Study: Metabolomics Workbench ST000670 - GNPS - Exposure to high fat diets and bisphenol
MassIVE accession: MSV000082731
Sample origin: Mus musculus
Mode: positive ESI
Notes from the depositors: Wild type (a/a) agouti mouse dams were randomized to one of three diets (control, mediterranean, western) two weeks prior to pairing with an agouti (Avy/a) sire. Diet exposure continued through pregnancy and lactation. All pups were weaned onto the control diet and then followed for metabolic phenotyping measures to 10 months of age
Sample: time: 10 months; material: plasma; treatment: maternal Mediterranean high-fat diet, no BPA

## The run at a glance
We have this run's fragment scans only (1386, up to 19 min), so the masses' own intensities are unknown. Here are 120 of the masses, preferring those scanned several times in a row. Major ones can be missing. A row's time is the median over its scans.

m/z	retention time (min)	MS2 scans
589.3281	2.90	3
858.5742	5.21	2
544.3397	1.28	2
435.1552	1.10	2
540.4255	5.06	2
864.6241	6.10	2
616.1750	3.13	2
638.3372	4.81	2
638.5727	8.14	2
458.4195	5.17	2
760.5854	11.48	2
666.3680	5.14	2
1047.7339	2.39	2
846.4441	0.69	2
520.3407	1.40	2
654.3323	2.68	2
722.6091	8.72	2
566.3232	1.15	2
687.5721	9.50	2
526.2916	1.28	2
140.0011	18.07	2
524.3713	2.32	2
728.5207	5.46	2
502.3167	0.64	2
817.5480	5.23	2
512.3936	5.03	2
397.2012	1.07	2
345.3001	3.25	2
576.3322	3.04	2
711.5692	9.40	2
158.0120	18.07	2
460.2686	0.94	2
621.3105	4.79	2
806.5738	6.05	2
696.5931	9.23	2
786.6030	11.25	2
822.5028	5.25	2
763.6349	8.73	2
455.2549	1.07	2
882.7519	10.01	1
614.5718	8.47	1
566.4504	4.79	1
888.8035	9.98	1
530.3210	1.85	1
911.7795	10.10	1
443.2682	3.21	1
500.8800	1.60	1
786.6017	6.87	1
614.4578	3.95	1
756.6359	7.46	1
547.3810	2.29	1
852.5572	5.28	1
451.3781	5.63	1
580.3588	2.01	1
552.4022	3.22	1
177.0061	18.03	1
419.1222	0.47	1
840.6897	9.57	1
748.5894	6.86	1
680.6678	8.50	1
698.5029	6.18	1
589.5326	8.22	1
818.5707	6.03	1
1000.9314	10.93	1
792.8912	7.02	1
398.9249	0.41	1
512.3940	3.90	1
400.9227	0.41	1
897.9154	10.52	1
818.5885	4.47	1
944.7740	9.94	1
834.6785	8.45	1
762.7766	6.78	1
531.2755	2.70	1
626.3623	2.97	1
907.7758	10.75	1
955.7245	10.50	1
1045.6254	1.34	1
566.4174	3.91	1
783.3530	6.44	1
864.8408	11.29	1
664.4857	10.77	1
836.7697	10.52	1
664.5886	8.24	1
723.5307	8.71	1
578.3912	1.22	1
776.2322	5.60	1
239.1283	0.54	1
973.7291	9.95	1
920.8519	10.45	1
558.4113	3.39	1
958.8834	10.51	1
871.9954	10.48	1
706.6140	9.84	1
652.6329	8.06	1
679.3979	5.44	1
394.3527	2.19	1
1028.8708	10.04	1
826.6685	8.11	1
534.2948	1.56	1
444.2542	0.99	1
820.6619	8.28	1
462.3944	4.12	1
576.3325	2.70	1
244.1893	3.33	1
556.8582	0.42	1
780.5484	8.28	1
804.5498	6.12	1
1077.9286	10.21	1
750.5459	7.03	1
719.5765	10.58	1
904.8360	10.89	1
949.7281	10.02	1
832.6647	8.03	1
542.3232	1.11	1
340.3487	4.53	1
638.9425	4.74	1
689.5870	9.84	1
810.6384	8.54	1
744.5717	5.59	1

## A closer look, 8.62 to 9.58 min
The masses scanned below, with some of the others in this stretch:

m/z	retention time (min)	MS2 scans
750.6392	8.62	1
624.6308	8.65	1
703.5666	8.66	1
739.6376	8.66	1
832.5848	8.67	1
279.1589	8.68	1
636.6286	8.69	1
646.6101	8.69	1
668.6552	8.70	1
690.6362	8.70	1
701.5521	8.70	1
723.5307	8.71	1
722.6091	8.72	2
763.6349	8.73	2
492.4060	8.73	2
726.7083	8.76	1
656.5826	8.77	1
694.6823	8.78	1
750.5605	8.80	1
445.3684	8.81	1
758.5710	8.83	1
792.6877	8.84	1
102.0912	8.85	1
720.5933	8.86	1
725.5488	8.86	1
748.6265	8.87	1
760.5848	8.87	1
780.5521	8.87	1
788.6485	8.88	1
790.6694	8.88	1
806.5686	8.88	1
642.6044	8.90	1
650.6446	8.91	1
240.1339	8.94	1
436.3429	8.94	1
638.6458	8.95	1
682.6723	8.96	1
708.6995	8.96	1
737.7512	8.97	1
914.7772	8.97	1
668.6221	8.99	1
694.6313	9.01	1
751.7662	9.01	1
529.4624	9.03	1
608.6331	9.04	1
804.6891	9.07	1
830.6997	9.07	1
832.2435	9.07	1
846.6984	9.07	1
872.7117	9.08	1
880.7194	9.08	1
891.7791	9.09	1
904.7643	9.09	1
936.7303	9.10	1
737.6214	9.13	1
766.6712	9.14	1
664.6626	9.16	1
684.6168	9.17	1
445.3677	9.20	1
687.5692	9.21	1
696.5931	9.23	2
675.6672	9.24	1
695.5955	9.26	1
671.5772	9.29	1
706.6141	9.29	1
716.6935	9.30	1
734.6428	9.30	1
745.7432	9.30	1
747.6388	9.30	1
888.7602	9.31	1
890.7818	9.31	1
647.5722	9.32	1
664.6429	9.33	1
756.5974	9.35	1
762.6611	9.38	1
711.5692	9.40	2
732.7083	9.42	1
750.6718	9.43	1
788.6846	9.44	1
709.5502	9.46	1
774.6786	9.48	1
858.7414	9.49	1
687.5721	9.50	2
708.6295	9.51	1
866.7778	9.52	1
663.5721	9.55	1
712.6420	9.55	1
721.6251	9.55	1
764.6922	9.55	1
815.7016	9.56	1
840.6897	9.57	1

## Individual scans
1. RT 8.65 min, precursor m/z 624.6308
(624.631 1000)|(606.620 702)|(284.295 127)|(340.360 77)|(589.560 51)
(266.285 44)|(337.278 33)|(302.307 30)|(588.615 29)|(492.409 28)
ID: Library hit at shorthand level: Cer 40:0;O2 | C40H81NO3 | [M+H]+.
Annotated peaks:
m/z 266.285 C18H36N+
m/z 284.295 C18H38NO+
m/z 302.307 C18H40NO2+
m/z 340.360 C22H46NO+
m/z 606.620 C40H80NO2+ (loss of H2O)
m/z 624.631 C40H82NO3+ (precursor)

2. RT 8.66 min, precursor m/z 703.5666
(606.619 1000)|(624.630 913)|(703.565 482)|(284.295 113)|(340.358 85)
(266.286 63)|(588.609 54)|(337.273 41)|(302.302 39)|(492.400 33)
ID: Ion formula probably C45H76NaO4+. A better scan would help confirm this. Some main peaks are unassigned, so the spectrum may be mixed.

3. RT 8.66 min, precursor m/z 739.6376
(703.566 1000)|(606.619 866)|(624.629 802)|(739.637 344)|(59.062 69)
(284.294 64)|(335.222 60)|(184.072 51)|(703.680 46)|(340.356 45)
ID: Ion formula probably C47H83N2O4+. Another ion of the same compound would help confirm this.

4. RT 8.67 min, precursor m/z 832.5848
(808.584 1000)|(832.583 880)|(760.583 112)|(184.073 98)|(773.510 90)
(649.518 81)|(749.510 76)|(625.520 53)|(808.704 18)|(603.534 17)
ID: Ion formula probably C48H83NO8P+. A better scan would help confirm this.

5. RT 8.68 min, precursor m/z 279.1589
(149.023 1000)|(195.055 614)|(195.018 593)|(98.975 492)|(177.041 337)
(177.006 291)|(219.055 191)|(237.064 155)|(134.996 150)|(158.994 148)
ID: Likely formula C16H22O4 ([M+H]+, ion C16H23O4+). Some main peaks are unassigned, so the spectrum may be mixed.

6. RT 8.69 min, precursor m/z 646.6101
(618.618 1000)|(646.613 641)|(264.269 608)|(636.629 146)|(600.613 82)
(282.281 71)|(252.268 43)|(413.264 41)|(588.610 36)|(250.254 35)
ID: Comes out with scan 1, and together they fit one molecule, C40H81NO3, as [M+H]+ there and [M+Na]+ here. Likely the lipid Cer 40:0;O2 (C40H81NO3, [M+Na]+). Another ion of the same compound would help confirm this.
Annotated peaks:
m/z 252.268 C17H34N+
m/z 282.281 C18H36NO+
m/z 618.618 C39H81NNaO2+ (loss of CO)
m/z 646.613 C40H81NNaO3+ (precursor)

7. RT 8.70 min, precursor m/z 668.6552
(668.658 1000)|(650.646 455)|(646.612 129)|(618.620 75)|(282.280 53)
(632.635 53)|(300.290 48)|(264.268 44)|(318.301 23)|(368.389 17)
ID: Ion formula C42H86NO4+; adduct and structure open.
Annotated peaks:
m/z 264.268 C18H34N+
m/z 282.280 C18H36NO+
m/z 300.290 C18H38NO2+
m/z 318.301 C18H40NO3+
m/z 618.620 C41H80NO2+
m/z 632.635 C42H82NO2+ (loss of 2 H2O)
m/z 650.646 C42H84NO3+ (loss of H2O)
m/z 668.658 C42H86NO4+ (precursor)

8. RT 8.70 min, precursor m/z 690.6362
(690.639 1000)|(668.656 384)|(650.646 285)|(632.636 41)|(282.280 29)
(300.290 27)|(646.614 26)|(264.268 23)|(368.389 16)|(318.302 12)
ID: Ion formula C42H85NNaO4+; adduct and structure open. Another ion of the same compound would help confirm this.

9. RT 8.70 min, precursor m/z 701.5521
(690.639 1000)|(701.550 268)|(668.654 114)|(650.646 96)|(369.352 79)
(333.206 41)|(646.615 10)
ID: Ion formula probably C45H74NaO4+. Another ion of the same compound would help confirm this. Some main peaks are unassigned, so the spectrum may be mixed.

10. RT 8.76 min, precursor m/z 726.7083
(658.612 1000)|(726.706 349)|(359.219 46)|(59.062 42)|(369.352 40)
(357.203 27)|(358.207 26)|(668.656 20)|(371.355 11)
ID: Ion formula probably C49H92NO2+. A better scan would help confirm this.

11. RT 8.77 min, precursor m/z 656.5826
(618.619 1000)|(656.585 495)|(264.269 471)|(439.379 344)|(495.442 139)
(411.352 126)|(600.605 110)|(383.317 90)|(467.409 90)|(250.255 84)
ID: Ion formula C39H78NO6+; adduct and structure open.

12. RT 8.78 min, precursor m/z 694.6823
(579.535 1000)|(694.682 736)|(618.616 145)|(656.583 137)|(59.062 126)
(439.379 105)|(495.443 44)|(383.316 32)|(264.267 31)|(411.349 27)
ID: Reads as inorganic or metal-containing ion. A better scan would help confirm this.

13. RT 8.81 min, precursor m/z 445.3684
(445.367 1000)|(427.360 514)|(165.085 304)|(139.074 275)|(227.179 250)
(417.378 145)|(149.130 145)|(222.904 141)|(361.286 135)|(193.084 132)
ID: Ion formula probably C29H49O3+.
Annotated peaks:
m/z 139.074 C8H11O2+
m/z 227.179 C17H23+
m/z 427.360 C29H47O2+ (loss of H2O)
m/z 445.367 C29H49O3+ (precursor)
Possible structures for C29H48O3 [M+H]+ (probability):
b-hydroxy-4b-methyl-5a-cholest-7-ene-4a-carboxylate, CC(C)CCCC(C)C1CCC2C3=CCC4C(C)(CCC(O)C4(C)C(=O)O)C3CCC21C 8%
CC(C)CCCC(C)C1CCC2C3CCC4C(C)(C)OC5CC(=O)OCC54C3CCC12C 4%
other 88%

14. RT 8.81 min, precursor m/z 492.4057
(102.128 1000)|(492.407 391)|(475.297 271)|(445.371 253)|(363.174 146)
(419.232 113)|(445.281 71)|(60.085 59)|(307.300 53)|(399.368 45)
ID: Ion formula probably C30H54NO4+. A better scan would help confirm this.
Annotated peaks:
m/z 102.128 C6H16N+
m/z 307.300 C21H39O+
m/z 445.371 C29H49O3+ (loss of CH5NO)
m/z 492.407 C30H54NO4+ (precursor)

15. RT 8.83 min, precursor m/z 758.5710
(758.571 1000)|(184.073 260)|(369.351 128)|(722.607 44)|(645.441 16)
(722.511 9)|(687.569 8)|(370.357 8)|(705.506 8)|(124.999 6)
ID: [M+H]+ of PC 34:2, C42H80NO8P (rule-based lipid annotation).
Annotated peaks:
m/z 184.073 C5H15NO4P+
m/z 369.351 C27H45+
m/z 758.571 C42H81NO8P+ (precursor)

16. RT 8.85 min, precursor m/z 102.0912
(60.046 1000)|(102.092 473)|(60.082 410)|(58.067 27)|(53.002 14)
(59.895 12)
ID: Ion formula probably C5H12NO+.

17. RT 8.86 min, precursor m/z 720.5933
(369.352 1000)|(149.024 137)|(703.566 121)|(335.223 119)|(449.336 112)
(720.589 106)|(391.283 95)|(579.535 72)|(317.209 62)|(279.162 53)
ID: Tentatively CCCCCC(O)C=CC1C(=O)C=CC1CC=CCCCC(=O)OC1CCC2(C)C(=CCC3C2CCC2(C)C(C(C)CCCC(C)C)CCC32)C1 (C47H74O4, [M+NH4]+).
Annotated peaks:
m/z 149.024 C8H5O3+
m/z 317.209 C20H29O3+
m/z 335.223 C20H31O4+
m/z 369.352 C27H45+
m/z 391.283 C24H39O4+
m/z 579.535 C37H71O4+
m/z 703.566 C47H75O4+ (loss of NH3)
m/z 720.589 C47H78NO4+ (precursor)
Possible structures for C47H74O4 [M+NH4]+ (probability):
CCCCCC(O)C=CC1C(=O)C=CC1CC=CCCCC(=O)OC1CCC2(C)C(=CCC3C2CCC2(C)C(C(C)CCCC(C)C)CCC32)C1 59%
other 41%

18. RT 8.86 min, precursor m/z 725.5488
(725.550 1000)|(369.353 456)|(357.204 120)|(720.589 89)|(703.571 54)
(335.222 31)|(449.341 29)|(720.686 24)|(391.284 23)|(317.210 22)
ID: Appears at about the same time as scan 17, and together they fit one molecule, C47H74O4, as [M+NH4]+ there and [M+Na]+ here. Tentatively CCCCCC(O)C=CC1C(=O)C=CC1CC=CCCCC(=O)OC1CCC2(C)C(=CCC3C2CCC2(C)C(C(C)CCCC(C)C)CCC32)C1 (C47H74O4, [M+Na]+). Likely class: Steroids and steroid derivatives. Another ion of the same compound would help confirm this.

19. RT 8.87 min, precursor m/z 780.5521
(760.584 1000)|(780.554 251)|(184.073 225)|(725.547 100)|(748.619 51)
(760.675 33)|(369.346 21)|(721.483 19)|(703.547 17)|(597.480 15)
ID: Ion formula C42H80NNaO8P+; adduct and structure open. Some main peaks are unassigned, so the spectrum may be mixed.

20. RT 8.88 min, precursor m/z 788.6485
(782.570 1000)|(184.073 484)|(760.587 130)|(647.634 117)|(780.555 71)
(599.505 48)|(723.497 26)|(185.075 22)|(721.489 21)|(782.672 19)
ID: Ion formula probably C45H91NO7P+.

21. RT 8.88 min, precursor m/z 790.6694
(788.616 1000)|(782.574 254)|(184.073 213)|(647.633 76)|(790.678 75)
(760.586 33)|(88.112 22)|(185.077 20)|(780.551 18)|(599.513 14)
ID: Ion formula probably C45H93NO7P+. Some main peaks are unassigned, so the spectrum may be mixed.

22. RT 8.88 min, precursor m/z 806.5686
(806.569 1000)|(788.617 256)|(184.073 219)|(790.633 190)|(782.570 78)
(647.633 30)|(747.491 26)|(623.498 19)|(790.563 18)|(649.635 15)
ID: Ion formula probably C46H81NO8P+.

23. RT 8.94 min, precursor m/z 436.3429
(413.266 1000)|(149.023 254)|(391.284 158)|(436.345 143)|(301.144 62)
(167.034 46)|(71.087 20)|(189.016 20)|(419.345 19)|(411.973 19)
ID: Ion formula C26H46NO4+; adduct and structure open. A better scan would help confirm this. Some main peaks are unassigned, so the spectrum may be mixed.

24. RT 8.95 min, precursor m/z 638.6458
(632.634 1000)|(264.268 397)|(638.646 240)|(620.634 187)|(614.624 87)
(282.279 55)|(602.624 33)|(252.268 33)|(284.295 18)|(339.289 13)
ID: Ion formula C41H84NO3+; adduct and structure open. Some main peaks are unassigned, so the spectrum may be mixed.

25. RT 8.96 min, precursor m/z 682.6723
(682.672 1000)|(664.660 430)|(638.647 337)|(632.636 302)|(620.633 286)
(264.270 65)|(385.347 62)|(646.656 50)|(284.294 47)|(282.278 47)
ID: Ion formula C43H88NO4+; adduct and structure open.
Annotated peaks:
m/z 264.270 C18H34N+
m/z 282.278 C18H36NO+
m/z 284.294 C18H38NO+
m/z 620.633 C41H82NO2+ (loss of C2H6O2)
m/z 632.636 C42H82NO2+
m/z 638.647 C41H84NO3+ (loss of C2H4O)
m/z 646.656 C43H84NO2+ (loss of 2 H2O)
m/z 664.660 C43H86NO3+ (loss of H2O)
m/z 682.672 C43H88NO4+ (precursor)

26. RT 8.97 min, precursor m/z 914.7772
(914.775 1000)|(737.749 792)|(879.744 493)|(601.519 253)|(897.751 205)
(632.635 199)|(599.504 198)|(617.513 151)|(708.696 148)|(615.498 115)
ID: Ion formula probably C57H104NO7+. A better scan would help confirm this.
Annotated peaks:
m/z 599.504 C39H67O4+
m/z 601.519 C39H69O4+
m/z 615.498 C39H67O5+
m/z 617.513 C39H69O5+
m/z 632.635 C42H82NO2+
m/z 737.749 C52H97O+
m/z 879.744 C57H99O6+ (loss of H2O + NH3)
m/z 897.751 C57H101O7+ (loss of NH3)
m/z 914.775 C57H104NO7+ (precursor)

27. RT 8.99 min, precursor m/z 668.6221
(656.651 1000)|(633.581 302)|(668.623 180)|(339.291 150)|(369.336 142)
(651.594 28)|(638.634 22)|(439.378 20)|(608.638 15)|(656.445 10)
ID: Ion formula C41H82NO5+; adduct and structure open. Some main peaks are unassigned, so the spectrum may be mixed.

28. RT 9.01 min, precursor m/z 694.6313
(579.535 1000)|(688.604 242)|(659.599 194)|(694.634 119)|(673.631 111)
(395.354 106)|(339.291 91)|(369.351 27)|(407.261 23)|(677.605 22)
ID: Likely formula C43H80O5 ([M+NH4]+, ion C43H84NO5+). Likely class: Glycerolipids.
Annotated peaks:
m/z 339.291 C21H39O3+
m/z 395.354 C25H47O3+
m/z 579.535 C37H71O4+
m/z 659.599 C43H79O4+ (loss of H2O + NH3)
m/z 694.634 C43H84NO5+ (precursor)

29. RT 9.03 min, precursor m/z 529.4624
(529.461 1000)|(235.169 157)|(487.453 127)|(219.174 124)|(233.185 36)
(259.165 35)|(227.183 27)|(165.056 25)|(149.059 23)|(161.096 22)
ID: Ion formula probably C35H61O3+.
Annotated peaks:
m/z 149.059 C9H9O2+
m/z 161.096 C11H13O+
m/z 165.056 C9H9O3+
m/z 219.174 C15H23O+
m/z 235.169 C15H23O2+
m/z 487.453 C33H59O2+ (loss of C2H2O)
m/z 529.461 C35H61O3+ (precursor)
Possible structures for C35H60O3 [M+H]+ (probability):
CCCCCCCCCCCCCCCCCCOC(=O)C=Cc1cc(C(C)(C)C)c(O)c(C(C)(C)C)c1 12%
other 88%

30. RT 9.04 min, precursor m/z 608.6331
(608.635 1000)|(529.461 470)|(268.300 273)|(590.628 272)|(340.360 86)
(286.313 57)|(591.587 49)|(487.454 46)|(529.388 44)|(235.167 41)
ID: Likely formula C40H81NO2 ([M+H]+, ion C40H82NO2+).
Annotated peaks:
m/z 268.300 C18H38N+
m/z 286.313 C18H40NO+
m/z 340.360 C22H46NO+
m/z 590.628 C40H80NO+ (loss of H2O)
m/z 608.635 C40H82NO2+ (precursor)
Possible structures for C40H81NO2 [M+H]+ (probability):
N-[(2S,3R)-3-hydroxyoctadecan-2-yl]docosanamide, CCCCCCCCCCCCCCCCCCCCCC(=O)NC(C)C(O)CCCCCCCCCCCCCCC 19%
CCCCCCCCCCCCCCCCCCCCCC(=O)NC(CO)CCCCCCCCCCCCCCCC (in silico) 4%
other 77%

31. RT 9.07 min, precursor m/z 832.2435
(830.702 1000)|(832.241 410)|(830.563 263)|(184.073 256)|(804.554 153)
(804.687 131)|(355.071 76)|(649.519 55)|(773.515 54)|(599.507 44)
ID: Reads as siloxane background ion. A better scan would help confirm this.

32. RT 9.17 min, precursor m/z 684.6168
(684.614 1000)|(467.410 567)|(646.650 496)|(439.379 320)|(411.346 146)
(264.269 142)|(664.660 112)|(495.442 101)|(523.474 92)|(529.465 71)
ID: Ion formula C41H82NO6+; adduct and structure open. Likely class: Glycerolipids.
Annotated peaks:
m/z 264.269 C18H34N+
m/z 411.346 C25H47O4+
m/z 439.379 C27H51O4+
m/z 467.410 C29H55O4+
m/z 495.442 C31H59O4+
m/z 523.474 C33H63O4+
m/z 684.614 C41H82NO6+ (precursor)

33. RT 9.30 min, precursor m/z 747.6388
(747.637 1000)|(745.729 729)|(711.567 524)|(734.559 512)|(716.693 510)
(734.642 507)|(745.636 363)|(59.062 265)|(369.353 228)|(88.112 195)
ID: Fragments with one fitting formula: 88.112 C5H14N+.

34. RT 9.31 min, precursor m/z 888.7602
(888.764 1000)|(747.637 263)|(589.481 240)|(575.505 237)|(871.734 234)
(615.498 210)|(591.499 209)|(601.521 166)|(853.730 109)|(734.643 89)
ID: Ion formula probably C55H102NO7+.
Annotated peaks:
m/z 575.505 C37H67O4+
m/z 589.481 C37H65O5+
m/z 591.499 C37H67O5+
m/z 601.521 C39H69O4+
m/z 615.498 C39H67O5+
m/z 853.730 C55H97O6+ (loss of H2O + NH3)
m/z 871.734 C55H99O7+ (loss of NH3)
m/z 888.764 C55H102NO7+ (precursor)

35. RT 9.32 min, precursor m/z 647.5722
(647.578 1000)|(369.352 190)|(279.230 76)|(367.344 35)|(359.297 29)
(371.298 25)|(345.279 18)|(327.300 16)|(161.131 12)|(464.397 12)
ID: Likely the lipid CE 18:3 (C45H74O2, [M+H]+).
Annotated peaks:
m/z 279.230 C18H31O2+
m/z 345.279 C23H37O2+
m/z 359.297 C24H39O2+
m/z 369.352 C27H45+
m/z 647.578 C45H75O2+ (precursor)

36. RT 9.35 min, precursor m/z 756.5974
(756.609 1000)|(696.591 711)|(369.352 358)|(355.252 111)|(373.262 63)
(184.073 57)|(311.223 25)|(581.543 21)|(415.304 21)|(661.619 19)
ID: Ranked ion formulas (unconfirmed): C43H82NO9+ 0.33.

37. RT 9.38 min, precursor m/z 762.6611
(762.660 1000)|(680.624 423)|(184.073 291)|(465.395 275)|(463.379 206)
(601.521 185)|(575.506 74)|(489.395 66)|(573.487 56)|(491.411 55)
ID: Formula only (level 4): ion C47H88NO6+; adduct uncertain.
Annotated peaks:
m/z 463.379 C29H51O4+
m/z 465.395 C29H53O4+
m/z 489.395 C31H53O4+
m/z 491.411 C31H55O4+
m/z 573.487 C37H65O4+
m/z 575.506 C37H67O4+
m/z 601.521 C39H69O4+
m/z 680.624 C42H82NO5+ (loss of C5H6O)
m/z 762.660 C47H88NO6+ (precursor)

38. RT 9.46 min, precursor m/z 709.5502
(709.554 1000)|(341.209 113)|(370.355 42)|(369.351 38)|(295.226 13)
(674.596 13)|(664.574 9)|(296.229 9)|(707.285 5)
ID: Ranked ion formulas (unconfirmed): C37H78N2O8P+ 0.11.

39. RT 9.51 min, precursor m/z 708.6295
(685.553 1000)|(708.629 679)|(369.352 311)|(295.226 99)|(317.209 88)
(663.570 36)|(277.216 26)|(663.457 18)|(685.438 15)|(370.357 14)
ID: Likely formula C47H78O3 ([M+NH4]+, ion C47H82NO3+). Some main peaks are unassigned, so the spectrum may be mixed.

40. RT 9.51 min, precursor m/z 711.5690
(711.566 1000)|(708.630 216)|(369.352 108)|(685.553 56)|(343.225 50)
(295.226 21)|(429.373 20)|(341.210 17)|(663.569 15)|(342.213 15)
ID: Ion formula probably C47H76NaO3+.

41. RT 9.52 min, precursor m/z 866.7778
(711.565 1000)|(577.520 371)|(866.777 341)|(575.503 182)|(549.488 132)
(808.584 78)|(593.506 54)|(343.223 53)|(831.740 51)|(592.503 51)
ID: Ion formula C53H104NO7+; adduct and structure open. A better scan would help confirm this.

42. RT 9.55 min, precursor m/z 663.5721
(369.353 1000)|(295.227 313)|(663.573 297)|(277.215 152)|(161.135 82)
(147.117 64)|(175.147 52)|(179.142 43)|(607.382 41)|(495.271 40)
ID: Likely formula C45H74O3 ([M+H]+, ion C45H75O3+). Likely class: Steroids and steroid derivatives.
Annotated peaks:
m/z 147.117 C11H15+
m/z 175.147 C13H19+
m/z 179.142 C12H19O+
m/z 277.215 C18H29O2+
m/z 295.227 C18H31O3+
m/z 369.353 C27H45+
m/z 663.573 C45H75O3+ (precursor)
Possible structures for C45H74O3 [M+H]+ (probability):
CCCCCc1oc(CCCCCCC(=O)OC2CCC3(C)C(=CCC4C3CCC3(C)C(C(C)CCCC(C)C)CCC43)C2)c(C)c1C 14%
other 86%

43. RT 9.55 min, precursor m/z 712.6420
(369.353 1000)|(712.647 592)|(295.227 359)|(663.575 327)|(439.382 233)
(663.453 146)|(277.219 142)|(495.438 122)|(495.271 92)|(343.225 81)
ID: Likely formula C43H82O6 ([M+NH4]+, ion C43H86NO6+). A better scan would help confirm this.
Annotated peaks:
m/z 277.219 C18H29O2+
m/z 295.227 C18H31O3+
m/z 369.353 C27H45+
m/z 439.382 C27H51O4+
m/z 495.438 C31H59O4+
m/z 712.647 C43H86NO6+ (precursor)

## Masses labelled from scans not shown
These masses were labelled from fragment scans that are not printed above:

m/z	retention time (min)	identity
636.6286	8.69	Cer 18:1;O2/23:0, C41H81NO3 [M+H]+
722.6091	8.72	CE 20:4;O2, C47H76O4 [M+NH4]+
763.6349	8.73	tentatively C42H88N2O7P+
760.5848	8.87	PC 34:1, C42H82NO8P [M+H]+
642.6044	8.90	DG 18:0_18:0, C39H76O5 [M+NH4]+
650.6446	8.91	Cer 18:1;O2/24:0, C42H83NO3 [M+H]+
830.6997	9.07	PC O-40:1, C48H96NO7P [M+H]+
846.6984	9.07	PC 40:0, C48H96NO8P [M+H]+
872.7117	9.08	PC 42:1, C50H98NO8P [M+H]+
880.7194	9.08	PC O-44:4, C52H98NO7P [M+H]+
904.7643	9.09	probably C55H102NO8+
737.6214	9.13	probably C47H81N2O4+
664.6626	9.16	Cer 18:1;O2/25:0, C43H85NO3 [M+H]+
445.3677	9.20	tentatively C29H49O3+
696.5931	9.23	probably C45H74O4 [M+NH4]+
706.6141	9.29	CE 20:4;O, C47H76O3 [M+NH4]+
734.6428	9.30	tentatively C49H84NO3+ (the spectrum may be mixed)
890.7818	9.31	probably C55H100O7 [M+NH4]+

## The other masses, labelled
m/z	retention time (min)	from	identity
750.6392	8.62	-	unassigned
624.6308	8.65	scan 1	putatively Cer 40:0;O2, C40H81NO3 [M+H]+
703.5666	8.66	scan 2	tentatively C45H76NaO4+ (the spectrum may be mixed)
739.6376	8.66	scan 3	tentatively C47H83N2O4+
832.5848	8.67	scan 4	tentatively C48H83NO8P+
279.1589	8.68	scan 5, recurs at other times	probably C16H22O4 [M+H]+ (the spectrum may be mixed) (perhaps background, or a peak's tail)
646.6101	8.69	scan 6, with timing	probably [M+Na]+ of the molecule that gives 624.6308 (putatively Cer 40:0;O2)
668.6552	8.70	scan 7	C42H86NO4+
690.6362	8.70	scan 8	probably C42H85NNaO4+
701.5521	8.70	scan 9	tentatively C45H74NaO4+ (the spectrum may be mixed)
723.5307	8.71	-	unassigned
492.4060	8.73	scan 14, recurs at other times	tentatively C30H54NO4+ (perhaps background, or a peak's tail)
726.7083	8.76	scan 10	tentatively C49H92NO2+
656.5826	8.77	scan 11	probably C39H78NO6+
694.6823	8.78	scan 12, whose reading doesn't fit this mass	unassigned
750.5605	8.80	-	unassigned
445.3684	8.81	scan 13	tentatively C29H49O3+
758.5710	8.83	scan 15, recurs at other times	PC 34:2, C42H80NO8P [M+H]+ (perhaps background, or a peak's tail)
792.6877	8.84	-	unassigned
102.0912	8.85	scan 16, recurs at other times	tentatively C5H12NO+ (perhaps background, or a peak's tail)
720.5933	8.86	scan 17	tentatively CCCCCC(O)C=CC1C(=O)C=CC1CC=CCCCC(=O)OC1CCC2(C)C(=CCC3C2CCC2(C)C(C(C)CCCC(C)C)CCC32)C1, C47H74O4 [M+NH4]+
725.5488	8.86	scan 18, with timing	probably [M+Na]+ of the molecule that gives 720.5933 (C47H74O4)
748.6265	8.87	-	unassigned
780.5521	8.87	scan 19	probably C42H80NNaO8P+ (the spectrum may be mixed)
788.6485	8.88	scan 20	tentatively C45H91NO7P+
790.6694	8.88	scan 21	tentatively C45H93NO7P+ (the spectrum may be mixed)
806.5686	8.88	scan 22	tentatively C46H81NO8P+
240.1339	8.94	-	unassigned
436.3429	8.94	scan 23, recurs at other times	probably C26H46NO4+ (the spectrum may be mixed) (perhaps background, or a peak's tail)
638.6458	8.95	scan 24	probably C41H84NO3+ (the spectrum may be mixed)
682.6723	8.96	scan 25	C43H88NO4+
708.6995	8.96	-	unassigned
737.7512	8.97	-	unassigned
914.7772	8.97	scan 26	tentatively C57H104NO7+
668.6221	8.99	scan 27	probably C41H82NO5+ (the spectrum may be mixed)
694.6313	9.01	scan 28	probably C43H80O5 [M+NH4]+
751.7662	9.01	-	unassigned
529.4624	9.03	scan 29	tentatively C35H61O3+
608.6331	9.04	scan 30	probably C40H81NO2 [M+H]+
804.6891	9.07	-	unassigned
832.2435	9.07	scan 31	probably a siloxane background ion
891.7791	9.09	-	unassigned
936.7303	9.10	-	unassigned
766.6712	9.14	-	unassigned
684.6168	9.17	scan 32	C41H82NO6+
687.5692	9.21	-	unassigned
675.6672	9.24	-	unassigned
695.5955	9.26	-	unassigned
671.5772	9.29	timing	probably [M+H-H2O]+ of the molecule that gives 706.6141 (CE 20:4;O)
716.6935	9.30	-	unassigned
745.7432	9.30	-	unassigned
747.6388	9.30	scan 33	unassigned
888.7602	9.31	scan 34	tentatively C55H102NO7+
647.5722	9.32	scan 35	likely CE 18:3, C45H74O2 [M+H]+
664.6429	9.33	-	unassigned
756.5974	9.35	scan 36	unassigned
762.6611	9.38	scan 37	C47H88NO6+
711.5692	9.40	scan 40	tentatively C47H76NaO3+
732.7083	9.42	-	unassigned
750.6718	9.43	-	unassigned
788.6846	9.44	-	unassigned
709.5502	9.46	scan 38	unassigned
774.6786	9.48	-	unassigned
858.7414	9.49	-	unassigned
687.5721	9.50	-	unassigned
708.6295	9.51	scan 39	probably C47H78O3 [M+NH4]+ (the spectrum may be mixed)
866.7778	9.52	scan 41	probably C53H104NO7+
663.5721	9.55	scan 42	probably C45H74O3 [M+H]+
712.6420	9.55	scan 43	probably C43H82O6 [M+NH4]+
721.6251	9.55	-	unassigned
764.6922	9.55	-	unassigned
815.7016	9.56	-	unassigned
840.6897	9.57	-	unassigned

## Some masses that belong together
- At 8.65 min, 2 masses probably come from one molecule, putatively Cer 40:0;O2 (C40H81NO3): 624.6308 [M+H]+ and 646.6101 [M+Na]+.
- At 8.86 min, 2 masses probably come from one molecule, tentatively CCCCCC(O)C=CC1C(=O)C=CC1CC=CCCCC(=O)OC1CCC2(C)C(=CCC3C2CCC2(C)C(C(C)CCCC(C)C)CCC32)C1 (C47H74O4): 720.5933 [M+NH4]+ and 725.5488 [M+Na]+.
- At 9.29 min, 2 masses probably come from one molecule, CE 20:4;O (C47H76O3): 706.6141 [M+NH4]+ and 671.5772 [M+H-H2O]+.